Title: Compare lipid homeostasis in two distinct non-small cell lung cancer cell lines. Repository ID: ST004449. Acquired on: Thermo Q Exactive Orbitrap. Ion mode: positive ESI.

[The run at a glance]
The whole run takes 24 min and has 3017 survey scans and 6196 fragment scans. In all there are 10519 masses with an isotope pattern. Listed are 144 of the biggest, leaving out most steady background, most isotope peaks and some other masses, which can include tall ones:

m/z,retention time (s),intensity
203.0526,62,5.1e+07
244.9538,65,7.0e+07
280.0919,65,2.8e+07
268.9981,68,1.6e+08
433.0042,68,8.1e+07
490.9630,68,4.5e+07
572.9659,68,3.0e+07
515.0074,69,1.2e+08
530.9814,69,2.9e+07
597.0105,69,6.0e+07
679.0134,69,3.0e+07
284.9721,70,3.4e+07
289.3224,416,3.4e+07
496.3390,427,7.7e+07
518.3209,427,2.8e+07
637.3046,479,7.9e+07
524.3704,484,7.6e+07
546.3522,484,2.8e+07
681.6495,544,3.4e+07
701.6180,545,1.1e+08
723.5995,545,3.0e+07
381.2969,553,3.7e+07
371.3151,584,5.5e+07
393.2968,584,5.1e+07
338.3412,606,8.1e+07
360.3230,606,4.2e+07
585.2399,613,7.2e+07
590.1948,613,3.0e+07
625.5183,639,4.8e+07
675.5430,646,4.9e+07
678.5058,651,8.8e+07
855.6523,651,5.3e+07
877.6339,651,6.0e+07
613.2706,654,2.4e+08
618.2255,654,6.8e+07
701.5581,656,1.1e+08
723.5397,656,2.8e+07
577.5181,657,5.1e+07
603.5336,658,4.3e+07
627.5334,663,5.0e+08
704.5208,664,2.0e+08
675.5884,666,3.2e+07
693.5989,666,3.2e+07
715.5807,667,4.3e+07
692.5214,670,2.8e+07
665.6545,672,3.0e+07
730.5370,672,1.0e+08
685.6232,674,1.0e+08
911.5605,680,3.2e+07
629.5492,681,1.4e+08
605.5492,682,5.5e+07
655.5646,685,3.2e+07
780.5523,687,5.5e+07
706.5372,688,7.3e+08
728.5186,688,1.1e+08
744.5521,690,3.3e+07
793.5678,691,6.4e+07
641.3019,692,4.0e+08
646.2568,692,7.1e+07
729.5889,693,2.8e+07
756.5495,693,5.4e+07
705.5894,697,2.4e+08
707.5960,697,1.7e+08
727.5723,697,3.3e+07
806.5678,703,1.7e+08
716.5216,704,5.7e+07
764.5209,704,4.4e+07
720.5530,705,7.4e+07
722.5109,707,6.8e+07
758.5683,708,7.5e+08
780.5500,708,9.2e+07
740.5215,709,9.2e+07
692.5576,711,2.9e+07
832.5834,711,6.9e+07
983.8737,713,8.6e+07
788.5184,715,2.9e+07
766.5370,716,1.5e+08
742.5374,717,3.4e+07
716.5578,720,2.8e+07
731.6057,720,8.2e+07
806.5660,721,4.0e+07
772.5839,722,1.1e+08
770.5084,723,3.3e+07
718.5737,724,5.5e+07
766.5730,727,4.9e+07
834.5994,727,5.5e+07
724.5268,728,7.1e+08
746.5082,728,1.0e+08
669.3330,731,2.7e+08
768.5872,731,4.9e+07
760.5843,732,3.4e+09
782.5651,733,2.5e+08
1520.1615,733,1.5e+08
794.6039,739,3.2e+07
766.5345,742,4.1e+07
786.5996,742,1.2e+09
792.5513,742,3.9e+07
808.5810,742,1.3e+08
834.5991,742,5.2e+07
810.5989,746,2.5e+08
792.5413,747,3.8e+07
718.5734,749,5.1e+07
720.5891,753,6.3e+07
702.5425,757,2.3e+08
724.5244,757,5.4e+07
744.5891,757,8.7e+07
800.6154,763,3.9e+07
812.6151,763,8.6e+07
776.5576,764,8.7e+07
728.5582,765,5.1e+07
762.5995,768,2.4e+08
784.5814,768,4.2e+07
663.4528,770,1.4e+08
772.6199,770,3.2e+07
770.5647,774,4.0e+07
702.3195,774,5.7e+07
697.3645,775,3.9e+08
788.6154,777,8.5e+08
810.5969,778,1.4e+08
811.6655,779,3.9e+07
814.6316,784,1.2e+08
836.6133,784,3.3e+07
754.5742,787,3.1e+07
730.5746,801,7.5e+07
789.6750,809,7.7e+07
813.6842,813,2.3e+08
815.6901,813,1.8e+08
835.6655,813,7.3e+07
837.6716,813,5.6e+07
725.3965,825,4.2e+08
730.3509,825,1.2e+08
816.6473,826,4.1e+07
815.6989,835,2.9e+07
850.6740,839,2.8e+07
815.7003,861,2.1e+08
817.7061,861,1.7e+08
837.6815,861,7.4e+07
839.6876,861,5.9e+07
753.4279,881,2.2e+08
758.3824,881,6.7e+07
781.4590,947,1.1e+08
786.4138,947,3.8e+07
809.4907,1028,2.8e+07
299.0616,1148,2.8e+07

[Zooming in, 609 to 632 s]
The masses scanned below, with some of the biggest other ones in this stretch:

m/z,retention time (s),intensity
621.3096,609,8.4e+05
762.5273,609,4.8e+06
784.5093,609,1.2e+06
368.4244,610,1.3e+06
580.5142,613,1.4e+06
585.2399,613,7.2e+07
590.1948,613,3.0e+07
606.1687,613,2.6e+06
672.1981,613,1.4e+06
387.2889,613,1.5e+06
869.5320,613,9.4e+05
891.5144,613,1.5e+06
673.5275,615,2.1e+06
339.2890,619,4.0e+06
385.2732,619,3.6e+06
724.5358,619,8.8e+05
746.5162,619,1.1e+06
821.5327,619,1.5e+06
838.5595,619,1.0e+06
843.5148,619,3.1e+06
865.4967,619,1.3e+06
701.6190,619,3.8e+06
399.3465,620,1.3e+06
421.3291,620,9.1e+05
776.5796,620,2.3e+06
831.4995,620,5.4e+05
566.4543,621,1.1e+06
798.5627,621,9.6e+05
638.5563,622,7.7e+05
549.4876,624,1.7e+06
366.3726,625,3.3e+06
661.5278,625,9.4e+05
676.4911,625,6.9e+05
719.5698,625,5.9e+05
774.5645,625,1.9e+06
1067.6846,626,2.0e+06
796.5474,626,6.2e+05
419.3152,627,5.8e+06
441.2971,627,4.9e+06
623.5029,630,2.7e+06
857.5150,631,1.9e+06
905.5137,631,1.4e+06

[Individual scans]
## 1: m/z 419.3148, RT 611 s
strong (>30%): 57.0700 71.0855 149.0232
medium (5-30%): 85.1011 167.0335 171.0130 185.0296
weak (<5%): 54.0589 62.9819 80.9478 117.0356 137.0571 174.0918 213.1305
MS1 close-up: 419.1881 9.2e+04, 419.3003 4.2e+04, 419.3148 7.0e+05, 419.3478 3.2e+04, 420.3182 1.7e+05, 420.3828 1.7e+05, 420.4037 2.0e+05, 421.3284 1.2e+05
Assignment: C26H43O4+; most likely C26H42O4 as [M+H]+. No structure assigned. Likely class: Benzene and substituted derivatives.
Assigned peaks:
  57.0700 C4H9+
  71.0855 C5H11+
  85.1011 C6H13+
  149.0232 C8H5O3+
  167.0335 C8H7O4+

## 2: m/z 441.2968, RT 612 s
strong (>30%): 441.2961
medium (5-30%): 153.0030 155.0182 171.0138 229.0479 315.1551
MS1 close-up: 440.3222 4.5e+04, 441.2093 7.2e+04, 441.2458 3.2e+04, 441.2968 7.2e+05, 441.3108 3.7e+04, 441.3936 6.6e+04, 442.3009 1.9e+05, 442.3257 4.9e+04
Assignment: Elutes with scan 1, and together they fit one molecule, C26H42O4, as [M+H]+ there and [M+Na]+ here. The ion is then C26H42NaO4+.

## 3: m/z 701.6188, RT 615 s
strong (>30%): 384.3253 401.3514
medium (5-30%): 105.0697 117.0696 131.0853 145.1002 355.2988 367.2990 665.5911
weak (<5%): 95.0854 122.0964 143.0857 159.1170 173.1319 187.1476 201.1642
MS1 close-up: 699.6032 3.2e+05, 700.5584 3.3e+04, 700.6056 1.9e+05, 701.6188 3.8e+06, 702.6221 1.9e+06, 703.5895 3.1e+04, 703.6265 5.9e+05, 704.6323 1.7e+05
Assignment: Best ion formula, uncertain: C44H81N2O4+. Likely class: Fatty Acyls.
Ranked candidates for C44H80N2O4 [M+H]+:
  33% CCCCCCC(O)CCCCCCCCCCC(=O)NCc1cccc(CNC(=O)CCCCCCCCCCC(O)CCCCCC)c1
  67% other
Assigned peaks:
  105.0697 C8H9+
  117.0696 C9H9+
  122.0964 C8H12N+
  131.0853 C10H11+
  145.1002 C11H13+
  173.1319 C13H17+
  355.2988 C25H39O+
  367.2990 C26H39O+
  384.3253 C26H42NO+
  401.3514 C26H45N2O+

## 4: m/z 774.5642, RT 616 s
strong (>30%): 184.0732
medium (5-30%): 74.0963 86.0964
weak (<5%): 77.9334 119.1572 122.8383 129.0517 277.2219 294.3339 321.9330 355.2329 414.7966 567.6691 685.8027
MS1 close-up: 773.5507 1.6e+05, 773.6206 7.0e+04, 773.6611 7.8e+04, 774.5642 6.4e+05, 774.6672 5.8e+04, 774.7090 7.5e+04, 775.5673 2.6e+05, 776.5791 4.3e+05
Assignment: C42H81NO9P+; most likely C42H80NO9P as [M+H]+. No structure assigned. Likely class: Glycerophospholipids.
Assigned peaks:
  74.0963 C4H12N+
  86.0964 C5H12N+
  184.0732 C5H15NO4P+

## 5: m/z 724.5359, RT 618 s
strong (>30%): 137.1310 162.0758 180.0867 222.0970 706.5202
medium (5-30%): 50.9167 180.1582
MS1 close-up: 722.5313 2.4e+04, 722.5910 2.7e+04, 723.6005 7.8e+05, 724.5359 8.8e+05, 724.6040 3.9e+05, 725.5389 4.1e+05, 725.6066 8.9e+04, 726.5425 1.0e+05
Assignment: C41H74NO9+; most likely C41H73NO9 as [M+H]+. No structure assigned. Likely class: Prenol lipids.
Ranked candidates for C41H73NO9 [M+H]+:
  24% Bacteriohopanepentol ether, CC(CC(O)C(O)C(O)C(O)COC1C(N)C(O)C(O)C1(O)CO)C1CCC2(C)C1CCC1(C)C2CCC2C3(C)CCCC(C)(C)C3CCC21C
  76% other
Assigned peaks:
  162.0758 C6H12NO4+
  180.0867 C6H14NO5+
  222.0970 C8H16NO6+

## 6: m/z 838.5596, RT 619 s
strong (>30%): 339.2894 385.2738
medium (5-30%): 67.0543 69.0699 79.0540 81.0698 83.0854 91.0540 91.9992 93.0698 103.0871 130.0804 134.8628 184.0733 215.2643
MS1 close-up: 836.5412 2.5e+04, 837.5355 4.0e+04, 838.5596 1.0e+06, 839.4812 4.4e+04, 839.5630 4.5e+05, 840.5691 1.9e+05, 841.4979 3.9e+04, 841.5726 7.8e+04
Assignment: Ion formula C46H81NO10P+; adduct and structure open. Likely class: Glycerophospholipids.
Assigned peaks:
  67.0543 C5H7+
  69.0699 C5H9+
  79.0540 C6H7+
  81.0698 C6H9+
  83.0854 C6H11+
  91.0540 C7H7+
  93.0698 C7H9+
  184.0733 C5H15NO4P+
  339.2894 C21H39O3+
  385.2738 C25H37O3+

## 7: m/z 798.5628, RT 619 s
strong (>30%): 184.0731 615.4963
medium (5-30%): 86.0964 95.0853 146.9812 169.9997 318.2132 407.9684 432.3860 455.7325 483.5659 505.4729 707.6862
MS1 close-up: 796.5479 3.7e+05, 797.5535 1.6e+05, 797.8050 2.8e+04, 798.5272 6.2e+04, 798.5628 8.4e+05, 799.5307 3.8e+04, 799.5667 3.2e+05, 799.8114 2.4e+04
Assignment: Best ion formula, uncertain: C42H82NNaO9P+. Another ion of the same compound would help confirm this.
Assigned peaks:
  86.0964 C5H12N+
  95.0853 C7H11+
  146.9812 C2H5NaO4P+
  169.9997 C6H5NO3P+

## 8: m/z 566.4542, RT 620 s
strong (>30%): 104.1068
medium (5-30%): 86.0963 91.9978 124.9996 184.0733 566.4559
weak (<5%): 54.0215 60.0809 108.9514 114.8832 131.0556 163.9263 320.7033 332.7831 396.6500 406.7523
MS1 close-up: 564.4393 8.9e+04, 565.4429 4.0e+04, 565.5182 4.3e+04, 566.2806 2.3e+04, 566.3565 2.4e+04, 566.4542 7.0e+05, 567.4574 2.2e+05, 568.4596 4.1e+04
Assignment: C30H65NO6P+; most likely C30H64NO6P as [M+H]+. No structure assigned. Likely class: Glycerophospholipids.
Assigned peaks:
  86.0963 C5H12N+
  104.1068 C5H14NO+
  124.9996 C2H6O4P+
  184.0733 C5H15NO4P+
  566.4559 precursor

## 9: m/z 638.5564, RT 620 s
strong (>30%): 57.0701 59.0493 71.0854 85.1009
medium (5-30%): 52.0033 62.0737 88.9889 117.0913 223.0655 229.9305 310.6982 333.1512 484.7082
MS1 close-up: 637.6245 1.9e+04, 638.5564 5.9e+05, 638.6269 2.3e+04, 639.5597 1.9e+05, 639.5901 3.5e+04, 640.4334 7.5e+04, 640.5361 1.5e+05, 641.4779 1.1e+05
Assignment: C35H76NO8+; most likely C35H72O8 as [M+NH4]+. No structure assigned. Likely class: Organooxygen compounds.
Ranked candidates for C35H72O8 [M+NH4]+:
  16% CCCCCCCCCCCCCCOCC(C)OCC(C)OCC(C)OCC(C)OCC(C)OCC(C)OCC(C)O (in silico)
  84% other
Assigned peaks:
  57.0701 C4H9+
  59.0493 C3H7O+
  71.0854 C5H11+
  85.1009 C6H13+
  117.0913 C6H13O2+

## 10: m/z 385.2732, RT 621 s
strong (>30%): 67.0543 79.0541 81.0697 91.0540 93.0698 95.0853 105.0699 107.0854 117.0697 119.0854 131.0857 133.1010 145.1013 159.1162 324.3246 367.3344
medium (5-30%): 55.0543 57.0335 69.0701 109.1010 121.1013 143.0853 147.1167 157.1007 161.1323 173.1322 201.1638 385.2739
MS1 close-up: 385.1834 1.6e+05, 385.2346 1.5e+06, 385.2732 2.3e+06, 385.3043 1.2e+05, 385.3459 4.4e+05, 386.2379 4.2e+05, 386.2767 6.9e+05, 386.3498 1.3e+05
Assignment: Ion formula C25H37O3+; adduct and structure open.
Assigned peaks:
  55.0543 C4H7+
  57.0335 C3H5O+
  67.0543 C5H7+
  69.0701 C5H9+
  79.0541 C6H7+
  81.0697 C6H9+
  91.0540 C7H7+
  93.0698 C7H9+
  95.0853 C7H11+
  105.0699 C8H9+
  107.0854 C8H11+
  109.1010 C8H13+
  117.0697 C9H9+
  119.0854 C9H11+
  121.1013 C9H13+
  131.0857 C10H11+
  133.1010 C10H13+
  143.0853 C11H11+
  145.1013 C11H13+
  147.1167 C11H15+
  157.1007 C12H13+
  159.1162 C12H15+
  161.1323 C12H17+
  173.1322 C13H17+
  201.1638 C15H21+
  385.2739 precursor

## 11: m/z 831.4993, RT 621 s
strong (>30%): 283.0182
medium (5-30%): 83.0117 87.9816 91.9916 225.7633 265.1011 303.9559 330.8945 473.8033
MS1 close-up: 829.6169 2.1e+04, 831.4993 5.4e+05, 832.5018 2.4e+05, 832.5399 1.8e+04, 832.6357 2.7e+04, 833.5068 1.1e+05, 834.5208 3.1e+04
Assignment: C41H77NaO13P+; most likely C41H77O13P as [M+Na]+. No structure assigned. Likely class: Glycerophospholipids.
Assigned peaks:
  83.0117 C4H3O2+
  265.1011 C21H13+
  283.0182 C6H13NaO9P+

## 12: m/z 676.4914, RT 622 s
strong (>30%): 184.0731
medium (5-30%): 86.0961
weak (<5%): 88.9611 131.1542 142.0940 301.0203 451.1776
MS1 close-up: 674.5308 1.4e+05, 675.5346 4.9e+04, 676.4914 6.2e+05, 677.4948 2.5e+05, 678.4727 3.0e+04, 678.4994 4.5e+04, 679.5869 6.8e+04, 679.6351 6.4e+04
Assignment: Level 3: PC 28:1 | C36H70NO8P | [M+H]+.
Assigned peaks:
  86.0961 C5H12N+
  184.0731 C5H15NO4P+

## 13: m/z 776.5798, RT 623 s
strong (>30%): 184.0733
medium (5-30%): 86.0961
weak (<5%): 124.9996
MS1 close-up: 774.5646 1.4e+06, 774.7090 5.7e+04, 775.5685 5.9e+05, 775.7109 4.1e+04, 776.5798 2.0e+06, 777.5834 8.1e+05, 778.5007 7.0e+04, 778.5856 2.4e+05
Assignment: Likely the lipid PC 34:1;O (C42H82NO9P, [M+H]+).
Assigned peaks:
  86.0961 C5H12N+
  184.0733 C5H15NO4P+

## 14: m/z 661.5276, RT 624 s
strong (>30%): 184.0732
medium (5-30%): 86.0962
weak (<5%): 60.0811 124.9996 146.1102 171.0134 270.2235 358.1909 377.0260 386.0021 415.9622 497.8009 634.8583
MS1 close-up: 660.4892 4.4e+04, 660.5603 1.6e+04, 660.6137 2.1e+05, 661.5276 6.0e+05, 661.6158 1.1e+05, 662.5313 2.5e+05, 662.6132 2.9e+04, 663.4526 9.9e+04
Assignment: [M+H]+ of SM 31:1;O2, C36H73N2O6P (rule-based lipid annotation).
Assigned peaks:
  86.0962 C5H12N+
  124.9996 C2H6O4P+
  184.0732 C5H15NO4P+

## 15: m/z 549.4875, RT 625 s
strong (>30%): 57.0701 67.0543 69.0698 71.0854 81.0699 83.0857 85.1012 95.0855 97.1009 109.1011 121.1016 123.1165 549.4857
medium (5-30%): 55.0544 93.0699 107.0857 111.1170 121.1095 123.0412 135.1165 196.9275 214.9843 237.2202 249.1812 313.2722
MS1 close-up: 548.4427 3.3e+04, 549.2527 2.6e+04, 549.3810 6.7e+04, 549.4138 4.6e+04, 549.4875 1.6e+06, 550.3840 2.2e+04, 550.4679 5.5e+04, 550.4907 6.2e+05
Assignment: C35H65O4+; most likely C35H66O5 as [M+H-H2O]+. No structure assigned. Likely class: Glycerolipids.
Assigned peaks:
  55.0544 C4H7+
  57.0701 C4H9+
  67.0543 C5H7+
  69.0698 C5H9+
  71.0854 C5H11+
  81.0699 C6H9+
  83.0857 C6H11+
  85.1012 C6H13+
  93.0699 C7H9+
  95.0855 C7H11+
  97.1009 C7H13+
  107.0857 C8H11+
  109.1011 C8H13+
  111.1170 C8H15+
  121.1016 C9H13+
  123.1165 C9H15+
  135.1165 C10H15+
  237.2202 C16H29O+
  313.2722 C19H37O3+
  549.4857 precursor

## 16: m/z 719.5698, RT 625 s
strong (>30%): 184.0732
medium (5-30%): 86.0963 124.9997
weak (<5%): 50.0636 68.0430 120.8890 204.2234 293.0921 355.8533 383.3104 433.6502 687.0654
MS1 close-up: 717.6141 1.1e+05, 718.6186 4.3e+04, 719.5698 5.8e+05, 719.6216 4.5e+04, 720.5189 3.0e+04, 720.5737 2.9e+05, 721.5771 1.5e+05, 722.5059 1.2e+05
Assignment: C39H80N2O7P+; most likely C39H79N2O7P as [M+H]+. No structure assigned.
Assigned peaks:
  86.0963 C5H12N+
  124.9997 C2H6O4P+
  184.0732 C5H15NO4P+

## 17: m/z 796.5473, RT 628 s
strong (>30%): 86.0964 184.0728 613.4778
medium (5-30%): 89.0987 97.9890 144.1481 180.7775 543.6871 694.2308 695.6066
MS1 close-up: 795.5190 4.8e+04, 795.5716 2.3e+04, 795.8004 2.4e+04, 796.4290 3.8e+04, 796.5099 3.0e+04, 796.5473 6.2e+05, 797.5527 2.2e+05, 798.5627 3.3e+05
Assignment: This mass peaks at the same time as that of scan 4, and together they fit one molecule, C42H80NO9P, as [M+H]+ there and [M+Na]+ here. That would make the ion C42H80NNaO9P+.
Assigned peaks:
  86.0964 C5H12N+

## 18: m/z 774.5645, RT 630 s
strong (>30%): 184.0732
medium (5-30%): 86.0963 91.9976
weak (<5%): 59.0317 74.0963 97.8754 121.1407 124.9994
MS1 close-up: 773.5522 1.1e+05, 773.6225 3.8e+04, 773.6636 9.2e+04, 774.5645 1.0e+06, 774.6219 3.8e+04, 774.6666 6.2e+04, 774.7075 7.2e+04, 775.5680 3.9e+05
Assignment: Ion formula C42H81NO9P+; adduct and structure open. Likely class: Glycerophospholipids.
Assigned peaks:
  74.0963 C4H12N+
  86.0963 C5H12N+
  91.9976 CH2NO4+
  184.0732 C5H15NO4P+

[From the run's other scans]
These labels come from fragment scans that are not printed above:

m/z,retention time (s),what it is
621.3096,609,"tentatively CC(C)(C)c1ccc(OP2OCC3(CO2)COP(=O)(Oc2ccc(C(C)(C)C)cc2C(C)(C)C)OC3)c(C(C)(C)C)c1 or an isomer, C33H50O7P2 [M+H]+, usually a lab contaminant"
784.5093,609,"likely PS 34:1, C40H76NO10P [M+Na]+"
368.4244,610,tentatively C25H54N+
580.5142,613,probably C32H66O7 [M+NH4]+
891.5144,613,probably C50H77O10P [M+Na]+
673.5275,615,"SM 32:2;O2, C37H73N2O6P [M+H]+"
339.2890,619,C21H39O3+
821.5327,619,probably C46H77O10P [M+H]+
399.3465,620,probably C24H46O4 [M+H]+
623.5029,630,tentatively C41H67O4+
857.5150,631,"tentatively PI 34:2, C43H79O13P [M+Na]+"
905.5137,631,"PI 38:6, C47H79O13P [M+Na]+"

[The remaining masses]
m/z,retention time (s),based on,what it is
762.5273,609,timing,probably [M+H]+ of the molecule that gives 784.5093 (likely PS 34:1)
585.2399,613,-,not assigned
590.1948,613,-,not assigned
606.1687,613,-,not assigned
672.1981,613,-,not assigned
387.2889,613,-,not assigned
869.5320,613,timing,probably [M+H]+ of the molecule that gives 891.5144 (C50H77O10P)
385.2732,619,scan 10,C25H37O3+
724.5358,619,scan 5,probably C41H73NO9 [M+H]+
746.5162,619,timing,probably [M+Na]+ of the molecule that gives 724.5358 (C41H73NO9)
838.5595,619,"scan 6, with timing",probably [M+NH4]+ of the molecule that gives 821.5327 (C46H77O10P)
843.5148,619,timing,probably [M+Na]+ of the molecule that gives 821.5327 (C46H77O10P)
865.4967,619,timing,probably [M+2Na-H]+ of the molecule that gives 821.5327 (C46H77O10P)
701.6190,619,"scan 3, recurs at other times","tentatively C44H81N2O4+ (perhaps background, or a peak's tail)"
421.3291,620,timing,probably [M+Na]+ of the molecule that gives 399.3465 (C24H46O4)
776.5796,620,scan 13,"likely PC 34:1;O, C42H82NO9P [M+H]+"
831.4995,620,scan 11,probably C41H77O13P [M+Na]+
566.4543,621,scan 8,probably C30H64NO6P [M+H]+
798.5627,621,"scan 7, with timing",probably [M+Na]+ of the molecule that gives 776.5796 (likely PC 34:1;O)
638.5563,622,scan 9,probably C35H72O8 [M+NH4]+
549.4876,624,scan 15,probably C35H66O5 [M+H-H2O]+
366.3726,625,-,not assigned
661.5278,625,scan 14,"SM 31:1;O2, C36H73N2O6P [M+H]+"
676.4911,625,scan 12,"PC 28:1, C36H70NO8P [M+H]+"
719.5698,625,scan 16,probably C39H79N2O7P [M+H]+
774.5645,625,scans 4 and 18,probably C42H80NO9P [M+H]+
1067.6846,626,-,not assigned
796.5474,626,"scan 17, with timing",probably [M+Na]+ of the molecule that gives 774.5645 (C42H80NO9P)
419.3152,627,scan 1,probably C26H42O4 [M+H]+
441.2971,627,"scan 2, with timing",probably [M+Na]+ of the molecule that gives 419.3152 (C26H42O4)

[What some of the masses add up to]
- At 609 s, 2 masses probably come from one molecule, likely PS 34:1 (C40H76NO10P): 784.5093 [M+Na]+ and 762.5273 [M+H]+.
- At 613 s, 2 masses probably come from one molecule, C50H77O10P: 891.5144 [M+Na]+ and 869.5320 [M+H]+.
- At 619 s, 2 masses probably come from one molecule, C41H73NO9: 724.5358 [M+H]+ and 746.5162 [M+Na]+.
- At 619 s, 4 masses probably come from one molecule, C46H77O10P: 821.5327 [M+H]+, 843.5148 [M+Na]+, 838.5595 [M+NH4]+ and 865.4967 [M+2Na-H]+.
- At 620 s, 2 masses probably come from one molecule, likely PC 34:1;O (C42H82NO9P): 776.5796 [M+H]+ and 798.5627 [M+Na]+.
- At 620 s, 2 masses probably come from one molecule, C24H46O4: 399.3465 [M+H]+ and 421.3291 [M+Na]+.
- At 625 s, 2 masses probably come from one molecule, C42H80NO9P: 774.5645 [M+H]+ and 796.5474 [M+Na]+.
- At 627 s, 2 masses probably come from one molecule, C26H42O4: 419.3152 [M+H]+ and 441.2971 [M+Na]+.